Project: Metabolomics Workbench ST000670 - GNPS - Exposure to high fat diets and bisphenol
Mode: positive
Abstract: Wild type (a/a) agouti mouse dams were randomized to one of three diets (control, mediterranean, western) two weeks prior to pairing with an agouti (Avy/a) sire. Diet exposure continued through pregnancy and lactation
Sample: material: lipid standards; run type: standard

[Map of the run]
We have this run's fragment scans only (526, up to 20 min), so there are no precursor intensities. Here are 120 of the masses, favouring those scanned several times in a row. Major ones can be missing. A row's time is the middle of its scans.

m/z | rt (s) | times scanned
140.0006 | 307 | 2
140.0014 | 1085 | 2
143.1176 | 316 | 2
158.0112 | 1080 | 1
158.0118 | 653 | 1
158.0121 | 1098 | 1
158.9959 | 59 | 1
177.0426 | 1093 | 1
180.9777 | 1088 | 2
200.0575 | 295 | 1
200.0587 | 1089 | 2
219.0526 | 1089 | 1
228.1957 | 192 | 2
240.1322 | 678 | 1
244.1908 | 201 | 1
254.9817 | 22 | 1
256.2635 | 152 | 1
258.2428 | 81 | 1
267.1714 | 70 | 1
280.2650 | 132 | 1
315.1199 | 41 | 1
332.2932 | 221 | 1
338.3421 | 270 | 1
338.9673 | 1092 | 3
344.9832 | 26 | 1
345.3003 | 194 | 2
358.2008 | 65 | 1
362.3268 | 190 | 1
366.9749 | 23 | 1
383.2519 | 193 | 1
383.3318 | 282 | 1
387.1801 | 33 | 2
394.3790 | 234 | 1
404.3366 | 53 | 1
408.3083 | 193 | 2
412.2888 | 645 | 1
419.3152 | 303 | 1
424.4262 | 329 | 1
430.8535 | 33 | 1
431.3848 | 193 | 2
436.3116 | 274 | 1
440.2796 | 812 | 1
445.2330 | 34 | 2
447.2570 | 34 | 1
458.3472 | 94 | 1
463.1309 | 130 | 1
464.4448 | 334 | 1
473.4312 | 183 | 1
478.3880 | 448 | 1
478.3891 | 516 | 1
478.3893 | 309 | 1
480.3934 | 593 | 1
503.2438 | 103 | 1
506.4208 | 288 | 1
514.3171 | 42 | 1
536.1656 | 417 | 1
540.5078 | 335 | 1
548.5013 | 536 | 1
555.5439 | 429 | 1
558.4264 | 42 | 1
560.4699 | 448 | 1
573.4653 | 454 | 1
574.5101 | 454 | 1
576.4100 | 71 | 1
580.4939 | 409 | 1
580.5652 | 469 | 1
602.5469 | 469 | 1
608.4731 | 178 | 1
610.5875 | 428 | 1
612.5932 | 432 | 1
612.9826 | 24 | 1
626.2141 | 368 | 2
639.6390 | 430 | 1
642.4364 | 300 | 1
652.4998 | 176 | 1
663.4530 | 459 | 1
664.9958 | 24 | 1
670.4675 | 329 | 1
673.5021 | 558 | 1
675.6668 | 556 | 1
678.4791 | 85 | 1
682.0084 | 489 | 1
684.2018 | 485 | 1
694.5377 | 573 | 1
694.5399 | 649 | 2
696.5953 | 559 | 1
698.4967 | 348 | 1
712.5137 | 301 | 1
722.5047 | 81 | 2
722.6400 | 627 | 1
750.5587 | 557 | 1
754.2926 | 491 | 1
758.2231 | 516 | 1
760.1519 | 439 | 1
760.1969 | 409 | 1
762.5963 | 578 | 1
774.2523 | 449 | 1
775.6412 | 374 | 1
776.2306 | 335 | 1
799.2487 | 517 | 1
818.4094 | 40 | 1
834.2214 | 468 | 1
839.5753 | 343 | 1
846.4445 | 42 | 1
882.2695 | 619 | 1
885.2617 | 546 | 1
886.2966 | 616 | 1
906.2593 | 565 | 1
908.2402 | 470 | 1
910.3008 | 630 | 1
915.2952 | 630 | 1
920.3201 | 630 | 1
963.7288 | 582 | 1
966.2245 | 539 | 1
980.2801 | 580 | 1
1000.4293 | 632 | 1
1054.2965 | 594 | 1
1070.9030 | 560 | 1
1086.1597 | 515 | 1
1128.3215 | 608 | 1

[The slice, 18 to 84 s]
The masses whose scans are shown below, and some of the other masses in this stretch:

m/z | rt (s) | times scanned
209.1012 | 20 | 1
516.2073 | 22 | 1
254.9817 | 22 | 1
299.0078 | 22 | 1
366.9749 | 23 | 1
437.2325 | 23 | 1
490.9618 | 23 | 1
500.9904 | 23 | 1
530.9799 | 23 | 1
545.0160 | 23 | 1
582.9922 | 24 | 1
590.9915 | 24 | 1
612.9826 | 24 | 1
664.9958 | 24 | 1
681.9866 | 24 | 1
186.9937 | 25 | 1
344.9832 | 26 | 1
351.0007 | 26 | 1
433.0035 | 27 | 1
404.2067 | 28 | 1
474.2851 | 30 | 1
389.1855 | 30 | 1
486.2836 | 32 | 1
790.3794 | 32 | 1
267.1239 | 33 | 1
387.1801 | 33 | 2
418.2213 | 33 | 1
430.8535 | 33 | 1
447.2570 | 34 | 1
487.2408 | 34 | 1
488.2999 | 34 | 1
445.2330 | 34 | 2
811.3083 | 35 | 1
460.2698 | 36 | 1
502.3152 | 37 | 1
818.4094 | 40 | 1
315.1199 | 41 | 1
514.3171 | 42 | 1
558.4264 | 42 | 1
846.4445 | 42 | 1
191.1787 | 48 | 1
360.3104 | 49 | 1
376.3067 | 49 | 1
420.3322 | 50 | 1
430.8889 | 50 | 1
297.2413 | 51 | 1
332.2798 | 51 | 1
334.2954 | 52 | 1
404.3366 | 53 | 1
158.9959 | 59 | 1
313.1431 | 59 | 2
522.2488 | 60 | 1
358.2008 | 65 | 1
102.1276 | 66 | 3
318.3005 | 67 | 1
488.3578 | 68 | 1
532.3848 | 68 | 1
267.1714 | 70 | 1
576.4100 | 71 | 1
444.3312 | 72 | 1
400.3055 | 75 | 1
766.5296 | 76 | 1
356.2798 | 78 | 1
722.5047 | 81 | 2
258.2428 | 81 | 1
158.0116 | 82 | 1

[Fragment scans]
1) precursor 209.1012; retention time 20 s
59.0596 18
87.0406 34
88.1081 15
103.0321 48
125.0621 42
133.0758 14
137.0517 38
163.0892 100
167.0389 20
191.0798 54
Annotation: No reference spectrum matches. Formula: undetermined. Fragments with one fitting formula: 133.0758 C8H9N2+, 59.0596 C2H7N2+.

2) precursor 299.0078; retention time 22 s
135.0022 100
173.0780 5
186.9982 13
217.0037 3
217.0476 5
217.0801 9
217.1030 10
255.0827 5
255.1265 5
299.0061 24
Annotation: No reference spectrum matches. Formula candidates: C12H12ClN2OS2+ 0.11.

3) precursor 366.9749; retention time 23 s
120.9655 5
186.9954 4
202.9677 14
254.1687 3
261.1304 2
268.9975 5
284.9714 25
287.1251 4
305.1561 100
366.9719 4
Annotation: Reads as inorganic or metal-containing ion. This scan alone may not settle the call.

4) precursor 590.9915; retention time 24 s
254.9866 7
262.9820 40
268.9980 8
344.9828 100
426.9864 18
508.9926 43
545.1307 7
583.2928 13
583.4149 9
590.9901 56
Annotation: Reads as inorganic or metal-containing ion.

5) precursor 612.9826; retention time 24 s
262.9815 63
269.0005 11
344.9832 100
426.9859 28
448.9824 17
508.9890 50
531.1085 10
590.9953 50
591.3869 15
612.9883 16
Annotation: Reads as inorganic or metal-containing ion. This scan alone may not settle the call.

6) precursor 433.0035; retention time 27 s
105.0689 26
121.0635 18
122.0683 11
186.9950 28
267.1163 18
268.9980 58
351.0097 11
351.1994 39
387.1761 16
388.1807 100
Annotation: Reads as inorganic or metal-containing ion. This scan alone may not settle the call.

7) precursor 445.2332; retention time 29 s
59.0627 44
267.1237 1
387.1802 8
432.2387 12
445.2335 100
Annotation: Composition C24H33N2O6+; not identified further. This ion alone may not settle the call.

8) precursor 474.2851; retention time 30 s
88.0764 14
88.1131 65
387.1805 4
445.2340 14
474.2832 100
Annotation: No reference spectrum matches. Formula candidates: C27H40NO6+ 0.39. Fragments with one fitting formula: 88.1131 C5H14N+, 88.0764 C4H10NO+.

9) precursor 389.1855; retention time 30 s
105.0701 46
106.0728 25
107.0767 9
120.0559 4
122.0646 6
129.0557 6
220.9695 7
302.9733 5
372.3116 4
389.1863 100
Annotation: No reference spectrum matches. Formula: undetermined. Fragments with one fitting formula: 129.0557 C6H9O3+, 105.0701 C8H9+.

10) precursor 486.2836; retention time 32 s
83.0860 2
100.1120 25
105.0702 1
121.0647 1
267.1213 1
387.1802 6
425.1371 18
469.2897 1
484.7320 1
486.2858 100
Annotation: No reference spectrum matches. Formula: undetermined. Fragments with one fitting formula: 100.1120 C6H14N+, 83.0860 C6H11+.

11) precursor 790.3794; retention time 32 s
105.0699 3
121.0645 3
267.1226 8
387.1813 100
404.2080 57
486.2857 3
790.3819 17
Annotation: C44H56NO12+; most likely C22H26O6 as [2M+NH4]+. No structure assigned. This ion alone may not settle the call.
Peaks:
790.3819 C44H56NO12+ (precursor)
404.2080 C22H30NO6+
387.1813 C22H27O6+
267.1226 C14H19O5+

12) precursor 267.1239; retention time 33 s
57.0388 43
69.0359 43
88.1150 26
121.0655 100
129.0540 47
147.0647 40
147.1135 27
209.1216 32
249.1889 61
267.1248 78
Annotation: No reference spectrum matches. Formula: undetermined. Losses from the precursor: C6H10O4 to 121.0655. Fragments with one fitting formula: 121.0655 C8H9O+.

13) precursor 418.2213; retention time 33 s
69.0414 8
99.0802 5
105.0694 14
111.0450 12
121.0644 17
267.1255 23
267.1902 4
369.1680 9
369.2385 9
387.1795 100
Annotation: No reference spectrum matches. Formula: undetermined. Losses from the precursor: CH5N to 387.1795. Fragments with one fitting formula: 111.0450 C6H7O2+, 105.0694 C8H9+.

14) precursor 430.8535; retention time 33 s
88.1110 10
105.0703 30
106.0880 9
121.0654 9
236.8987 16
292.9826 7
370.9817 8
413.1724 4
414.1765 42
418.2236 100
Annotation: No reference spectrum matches. Formula: undetermined. Fragments with one fitting formula: 121.0654 C8H9O+, 105.0703 C8H9+.

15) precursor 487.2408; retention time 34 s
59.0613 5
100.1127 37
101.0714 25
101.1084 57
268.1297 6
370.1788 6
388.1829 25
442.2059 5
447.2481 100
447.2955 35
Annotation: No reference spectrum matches. Formula: undetermined. Fragments with one fitting formula: 101.1084 C5H13N2+, 101.0714 C4H9N2O+, 100.1127 C6H14N+, 59.0613 C2H7N2+.

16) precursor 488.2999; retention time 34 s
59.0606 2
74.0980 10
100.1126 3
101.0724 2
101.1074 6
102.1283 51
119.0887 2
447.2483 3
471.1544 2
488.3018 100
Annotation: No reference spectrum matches. Formula: undetermined. Fragments with one fitting formula: 102.1283 C6H16N+, 101.1074 C5H13N2+, 100.1126 C6H14N+.

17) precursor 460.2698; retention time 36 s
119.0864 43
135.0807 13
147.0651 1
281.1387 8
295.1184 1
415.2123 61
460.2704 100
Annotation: Ion formula probably C26H38NO6+.
Peaks:
460.2704 C26H38NO6+ (precursor)
415.2123 C24H31O6+ loss of C2H7N
281.1387 C15H21O5+
135.0807 C9H11O+
119.0864 C9H11+

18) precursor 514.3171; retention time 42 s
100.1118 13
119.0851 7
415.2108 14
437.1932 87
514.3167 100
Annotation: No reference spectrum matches. Formula: undetermined. Fragments with one fitting formula: 119.0851 C9H11+, 100.1118 C6H14N+.

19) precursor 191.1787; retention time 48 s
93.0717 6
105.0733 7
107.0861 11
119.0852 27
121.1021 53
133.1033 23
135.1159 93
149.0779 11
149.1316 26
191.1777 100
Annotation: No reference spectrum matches. Formula candidates: C14H23+ 0.75. Assuming C14H23+: peaks explained: 149.1316 C11H17+, 135.1159 C10H15+, 121.1021 C9H13+, 119.0852 C9H11+, 107.0861 C8H11+. Losses from the precursor: C3H6 to 149.1316, C4H8 to 135.1159.

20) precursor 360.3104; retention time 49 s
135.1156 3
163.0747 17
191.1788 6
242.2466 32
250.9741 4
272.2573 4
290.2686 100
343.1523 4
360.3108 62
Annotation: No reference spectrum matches. Formula candidates: C20H42NO4+ 0.88. Assuming C20H42NO4+: peaks explained: 290.2686 C16H36NO3+, 242.2466 C15H32NO+, 191.1788 C14H23+.

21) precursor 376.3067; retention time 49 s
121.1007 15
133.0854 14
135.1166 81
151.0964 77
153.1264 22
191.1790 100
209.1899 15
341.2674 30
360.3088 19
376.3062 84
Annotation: Ion formula probably C20H42NO5+.
Peaks:
376.3062 C20H42NO5+ (precursor)
341.2674 C20H37O4+ loss of H2O + NH3
191.1790 C14H23+
151.0964 C6H15O4+
135.1166 C10H15+
121.1007 C9H13+

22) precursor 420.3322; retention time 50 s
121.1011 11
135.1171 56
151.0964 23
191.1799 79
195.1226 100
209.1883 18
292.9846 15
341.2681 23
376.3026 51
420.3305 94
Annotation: C22H46NO6+; most likely C22H42O6 as [M+NH4]+. No structure assigned.
Peaks:
420.3305 C22H46NO6+ (precursor)
341.2681 C20H37O4+
195.1226 C8H19O5+
191.1799 C14H23+
151.0964 C6H15O4+
135.1171 C10H15+
121.1011 C9H13+

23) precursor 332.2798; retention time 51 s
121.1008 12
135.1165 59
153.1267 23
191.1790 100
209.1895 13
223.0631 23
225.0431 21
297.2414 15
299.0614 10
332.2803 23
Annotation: C18H38NO4+; most likely C18H34O4 as [M+NH4]+. No structure assigned. Much of the strong signal is not assigned to this ion.

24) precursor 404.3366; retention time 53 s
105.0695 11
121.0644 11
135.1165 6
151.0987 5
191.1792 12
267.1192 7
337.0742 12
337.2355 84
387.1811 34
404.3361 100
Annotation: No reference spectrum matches. Formula: undetermined. Fragments with one fitting formula: 135.1165 C10H15+, 105.0695 C8H9+.

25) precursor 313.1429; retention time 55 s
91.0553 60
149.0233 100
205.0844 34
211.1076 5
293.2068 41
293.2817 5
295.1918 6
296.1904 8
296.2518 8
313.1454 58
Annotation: Tentatively Benzyl butyl phthalate, CCCCOC(=O)c1ccccc1C(=O)OCc1ccccc1 or a related isomer (C19H20O4, [M+H]+). This scan alone may not settle the call.
Peaks:
313.1454 C19H21O4+ (precursor)
149.0233 C8H5O3+
91.0553 C7H7+
Possible structures for C19H20O4 [M+H]+ (probability):
Benzyl butyl phthalate, CCCCOC(=O)c1ccccc1C(=O)OCc1ccccc1, p=42%
none of these, p=58%

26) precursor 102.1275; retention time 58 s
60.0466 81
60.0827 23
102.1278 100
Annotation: Ion formula probably C6H16N+.

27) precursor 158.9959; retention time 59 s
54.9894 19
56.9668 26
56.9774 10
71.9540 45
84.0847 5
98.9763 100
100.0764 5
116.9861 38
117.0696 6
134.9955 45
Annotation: Reads as inorganic or metal-containing ion.

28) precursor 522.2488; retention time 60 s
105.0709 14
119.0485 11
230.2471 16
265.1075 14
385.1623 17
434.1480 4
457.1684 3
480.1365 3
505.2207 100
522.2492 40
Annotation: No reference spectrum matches. Formula: undetermined. Losses from the precursor: NH3 to 505.2207. Fragments with one fitting formula: 105.0709 C8H9+.

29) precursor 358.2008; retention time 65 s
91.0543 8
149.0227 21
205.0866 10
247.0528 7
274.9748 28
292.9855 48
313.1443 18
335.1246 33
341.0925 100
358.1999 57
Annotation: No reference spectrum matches. Formula: undetermined. Losses from the precursor: C2H7N to 313.1443. Fragments with one fitting formula: 91.0543 C7H7+.

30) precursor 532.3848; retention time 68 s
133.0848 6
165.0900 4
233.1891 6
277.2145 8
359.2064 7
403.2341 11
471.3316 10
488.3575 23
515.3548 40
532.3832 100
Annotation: Ion formula probably C28H54NO8+. This scan alone may not settle the call.
Peaks:
532.3832 C28H54NO8+ (precursor)
515.3548 C28H51O8+ loss of NH3
488.3575 C26H50NO7+ loss of C2H4O
471.3316 C26H47O7+ loss of C2H7NO
403.2341 C20H35O8+
359.2064 C18H31O7+
277.2145 C18H29O2+
233.1891 C16H25O+

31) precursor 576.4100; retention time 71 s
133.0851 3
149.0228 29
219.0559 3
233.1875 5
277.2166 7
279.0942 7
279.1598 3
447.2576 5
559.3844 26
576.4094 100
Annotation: Ion formula probably C30H58NO9+. The call may need more than this one scan.
Peaks:
576.4094 C30H58NO9+ (precursor)
559.3844 C30H55O9+ loss of NH3
447.2576 C22H39O9+
279.1598 C16H23O4+
277.2166 C18H29O2+
149.0228 C8H5O3+
133.0851 C6H13O3+

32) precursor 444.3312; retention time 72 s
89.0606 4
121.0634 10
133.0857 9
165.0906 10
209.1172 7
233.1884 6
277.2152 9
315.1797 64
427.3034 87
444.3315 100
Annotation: [M+NH4]+ of C24H42O6, probably CC(C)(C)CC(C)(C)c1ccc(OCCOCCOCCOCCOCCO)cc1.
Peaks:
444.3315 C24H46NO6+ (precursor)
427.3034 C24H43O6+ loss of NH3
315.1797 C16H27O6+
209.1172 C12H17O3+
165.0906 C10H13O2+
Possible structures for C24H42O6 [M+NH4]+ (probability):
CC(C)(C)CC(C)(C)c1ccc(OCCOCCOCCOCCOCCO)cc1, p=74%
CCCCCC(C)(C)c1ccc(OCCOCCOCCOCCOCCO)cc1, p=5%
none of these, p=21%

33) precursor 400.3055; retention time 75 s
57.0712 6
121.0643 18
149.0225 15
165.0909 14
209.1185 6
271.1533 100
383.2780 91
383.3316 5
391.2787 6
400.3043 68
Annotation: [M+NH4]+ of C22H38O5; best candidate, uncertain: Triton X-45(n=4), CC(C)(C)CC(C)(C)c1ccc(OCCOCCOCCOCCO)cc1.
Peaks:
400.3043 C22H42NO5+ (precursor)
383.2780 C22H39O5+ loss of NH3
271.1533 C14H23O5+
209.1185 C12H17O3+
165.0909 C10H13O2+
149.0225 C8H5O3+
121.0643 C8H9O+
Possible structures for C22H38O5 [M+NH4]+ (probability):
Triton X-45(n=4), CC(C)(C)CC(C)(C)c1ccc(OCCOCCOCCOCCO)cc1, p=69%
CCCCCC(C)(C)c1ccc(OCCOCCOCCOCCO)cc1, p=3%
none of these, p=28%

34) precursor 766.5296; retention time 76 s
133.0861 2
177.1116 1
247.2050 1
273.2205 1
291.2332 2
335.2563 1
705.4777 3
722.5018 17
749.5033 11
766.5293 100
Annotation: Ion formula probably C39H76NO13+.
Peaks:
766.5293 C39H76NO13+ (precursor)
749.5033 C39H73O13+ loss of NH3
722.5018 C37H72NO12+ loss of C2H4O
705.4777 C37H69O12+ loss of C2H7NO
335.2563 C21H35O3+
291.2332 C19H31O2+
247.2050 C17H27O+
177.1116 C8H17O4+
133.0861 C6H13O3+

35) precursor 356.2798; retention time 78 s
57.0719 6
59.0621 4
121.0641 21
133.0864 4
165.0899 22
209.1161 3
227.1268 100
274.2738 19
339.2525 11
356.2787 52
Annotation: [M+NH4]+ of C20H34O4; best candidate, uncertain: CC(C)(C)CC(C)(C)c1ccc(OCCOCCOCCO)cc1.
Peaks:
356.2787 C20H38NO4+ (precursor)
339.2525 C20H35O4+ loss of NH3
274.2738 C16H36NO2+ loss of C4H2O2
227.1268 C12H19O4+
121.0641 C8H9O+
Possible structures for C20H34O4 [M+NH4]+ (probability):
CC(C)(C)CC(C)(C)c1ccc(OCCOCCOCCO)cc1, p=62%
CCCCCC(C)(C)c1ccc(OCCOCCOCCO)cc1, p=6%
none of these, p=32%

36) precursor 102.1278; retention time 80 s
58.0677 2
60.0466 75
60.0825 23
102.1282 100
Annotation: Ion formula probably C6H16N+.

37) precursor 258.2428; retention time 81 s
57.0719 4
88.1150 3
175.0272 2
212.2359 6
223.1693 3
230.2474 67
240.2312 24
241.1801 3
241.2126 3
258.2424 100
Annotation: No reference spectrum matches. Formula candidates: C15H32NO2+ 0.89. Top candidate: [M+H]+ of C15H31NO2. Assuming C15H32NO2+: peaks explained: 240.2312 C15H30NO+, 230.2474 C14H32NO+. Losses from the precursor: H2O to 240.2312, CO to 230.2474.

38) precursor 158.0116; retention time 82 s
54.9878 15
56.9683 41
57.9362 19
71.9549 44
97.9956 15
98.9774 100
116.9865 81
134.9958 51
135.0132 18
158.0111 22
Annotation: Likely calcium adduct ion: CaC4H8NO3+.

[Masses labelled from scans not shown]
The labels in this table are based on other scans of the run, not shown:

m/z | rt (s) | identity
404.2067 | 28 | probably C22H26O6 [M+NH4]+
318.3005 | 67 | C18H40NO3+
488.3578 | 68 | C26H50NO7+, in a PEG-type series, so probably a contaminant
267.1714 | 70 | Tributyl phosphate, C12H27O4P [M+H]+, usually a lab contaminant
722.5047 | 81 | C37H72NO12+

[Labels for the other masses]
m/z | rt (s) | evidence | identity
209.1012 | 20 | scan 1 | unknown
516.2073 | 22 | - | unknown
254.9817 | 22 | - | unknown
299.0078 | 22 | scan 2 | unknown
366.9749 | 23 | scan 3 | probably an inorganic or metal-containing ion
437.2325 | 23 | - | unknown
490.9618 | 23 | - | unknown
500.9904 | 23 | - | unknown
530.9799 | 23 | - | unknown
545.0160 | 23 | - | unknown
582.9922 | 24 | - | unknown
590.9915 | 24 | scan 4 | probably an inorganic or metal-containing ion
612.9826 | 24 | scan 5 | probably an inorganic or metal-containing ion
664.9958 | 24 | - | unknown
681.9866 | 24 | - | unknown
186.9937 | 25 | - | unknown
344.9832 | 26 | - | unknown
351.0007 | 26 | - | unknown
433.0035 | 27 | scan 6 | probably an inorganic or metal-containing ion
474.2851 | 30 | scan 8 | unknown
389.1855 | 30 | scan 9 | unknown
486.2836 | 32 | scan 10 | unknown
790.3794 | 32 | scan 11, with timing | probably [2M+NH4]+ of the molecule that gives 404.2067 (C22H26O6)
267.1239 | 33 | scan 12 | unknown
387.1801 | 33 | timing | probably [M+H]+ of the molecule that gives 404.2067 (C22H26O6)
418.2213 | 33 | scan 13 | unknown
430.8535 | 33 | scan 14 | unknown
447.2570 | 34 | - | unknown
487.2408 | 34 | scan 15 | unknown
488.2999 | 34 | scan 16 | unknown
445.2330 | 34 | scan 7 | probably C24H33N2O6+
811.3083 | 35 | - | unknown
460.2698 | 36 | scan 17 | tentatively C26H38NO6+
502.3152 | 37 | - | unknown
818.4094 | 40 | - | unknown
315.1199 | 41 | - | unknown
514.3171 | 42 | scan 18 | unknown
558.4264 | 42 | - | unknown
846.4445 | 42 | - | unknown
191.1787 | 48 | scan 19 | unknown
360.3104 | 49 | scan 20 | unknown
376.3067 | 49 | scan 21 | tentatively C20H42NO5+
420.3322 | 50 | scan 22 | probably C22H42O6 [M+NH4]+
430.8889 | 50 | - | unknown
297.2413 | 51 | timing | probably [M+H-H2O]+ of the molecule that gives 332.2798 (C18H34O4)
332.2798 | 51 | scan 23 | probably C18H34O4 [M+NH4]+ (the spectrum may be mixed)
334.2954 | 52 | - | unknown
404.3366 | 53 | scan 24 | unknown
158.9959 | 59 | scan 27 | probably an inorganic or metal-containing ion
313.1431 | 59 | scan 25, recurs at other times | tentatively Benzyl butyl phthalate or an isomer, C19H20O4 [M+H]+, usually a lab contaminant (perhaps background, or a peak's tail)
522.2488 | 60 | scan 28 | unknown
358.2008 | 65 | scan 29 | unknown
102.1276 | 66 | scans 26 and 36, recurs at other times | tentatively C6H16N+ (perhaps background, or a peak's tail)
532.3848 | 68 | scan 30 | tentatively C28H54NO8+, in a PEG-type series, so probably a contaminant
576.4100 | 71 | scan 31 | tentatively C30H58NO9+, in a PEG-type series, so probably a contaminant
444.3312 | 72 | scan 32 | likely CC(C)(C)CC(C)(C)c1ccc(OCCOCCOCCOCCOCCO)cc1, C24H42O6 [M+NH4]+, usually a lab contaminant
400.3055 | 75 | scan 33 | tentatively Triton X-45(n=4), C22H38O5 [M+NH4]+, usually a lab contaminant
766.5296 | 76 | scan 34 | tentatively C39H76NO13+
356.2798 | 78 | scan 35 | tentatively CC(C)(C)CC(C)(C)c1ccc(OCCOCCOCCO)cc1, C20H34O4 [M+NH4]+, usually a lab contaminant
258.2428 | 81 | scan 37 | unknown
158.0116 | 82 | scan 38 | probably a calcium adduct ion

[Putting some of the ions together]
- At 28 s, 3 masses probably come from one molecule, C22H26O6: 404.2067 [M+NH4]+, 387.1801 [M+H]+ and 790.3794 [2M+NH4]+.
- At 51 s, 2 masses probably come from one molecule, C18H34O4: 332.2798 [M+NH4]+ and 297.2413 [M+H-H2O]+.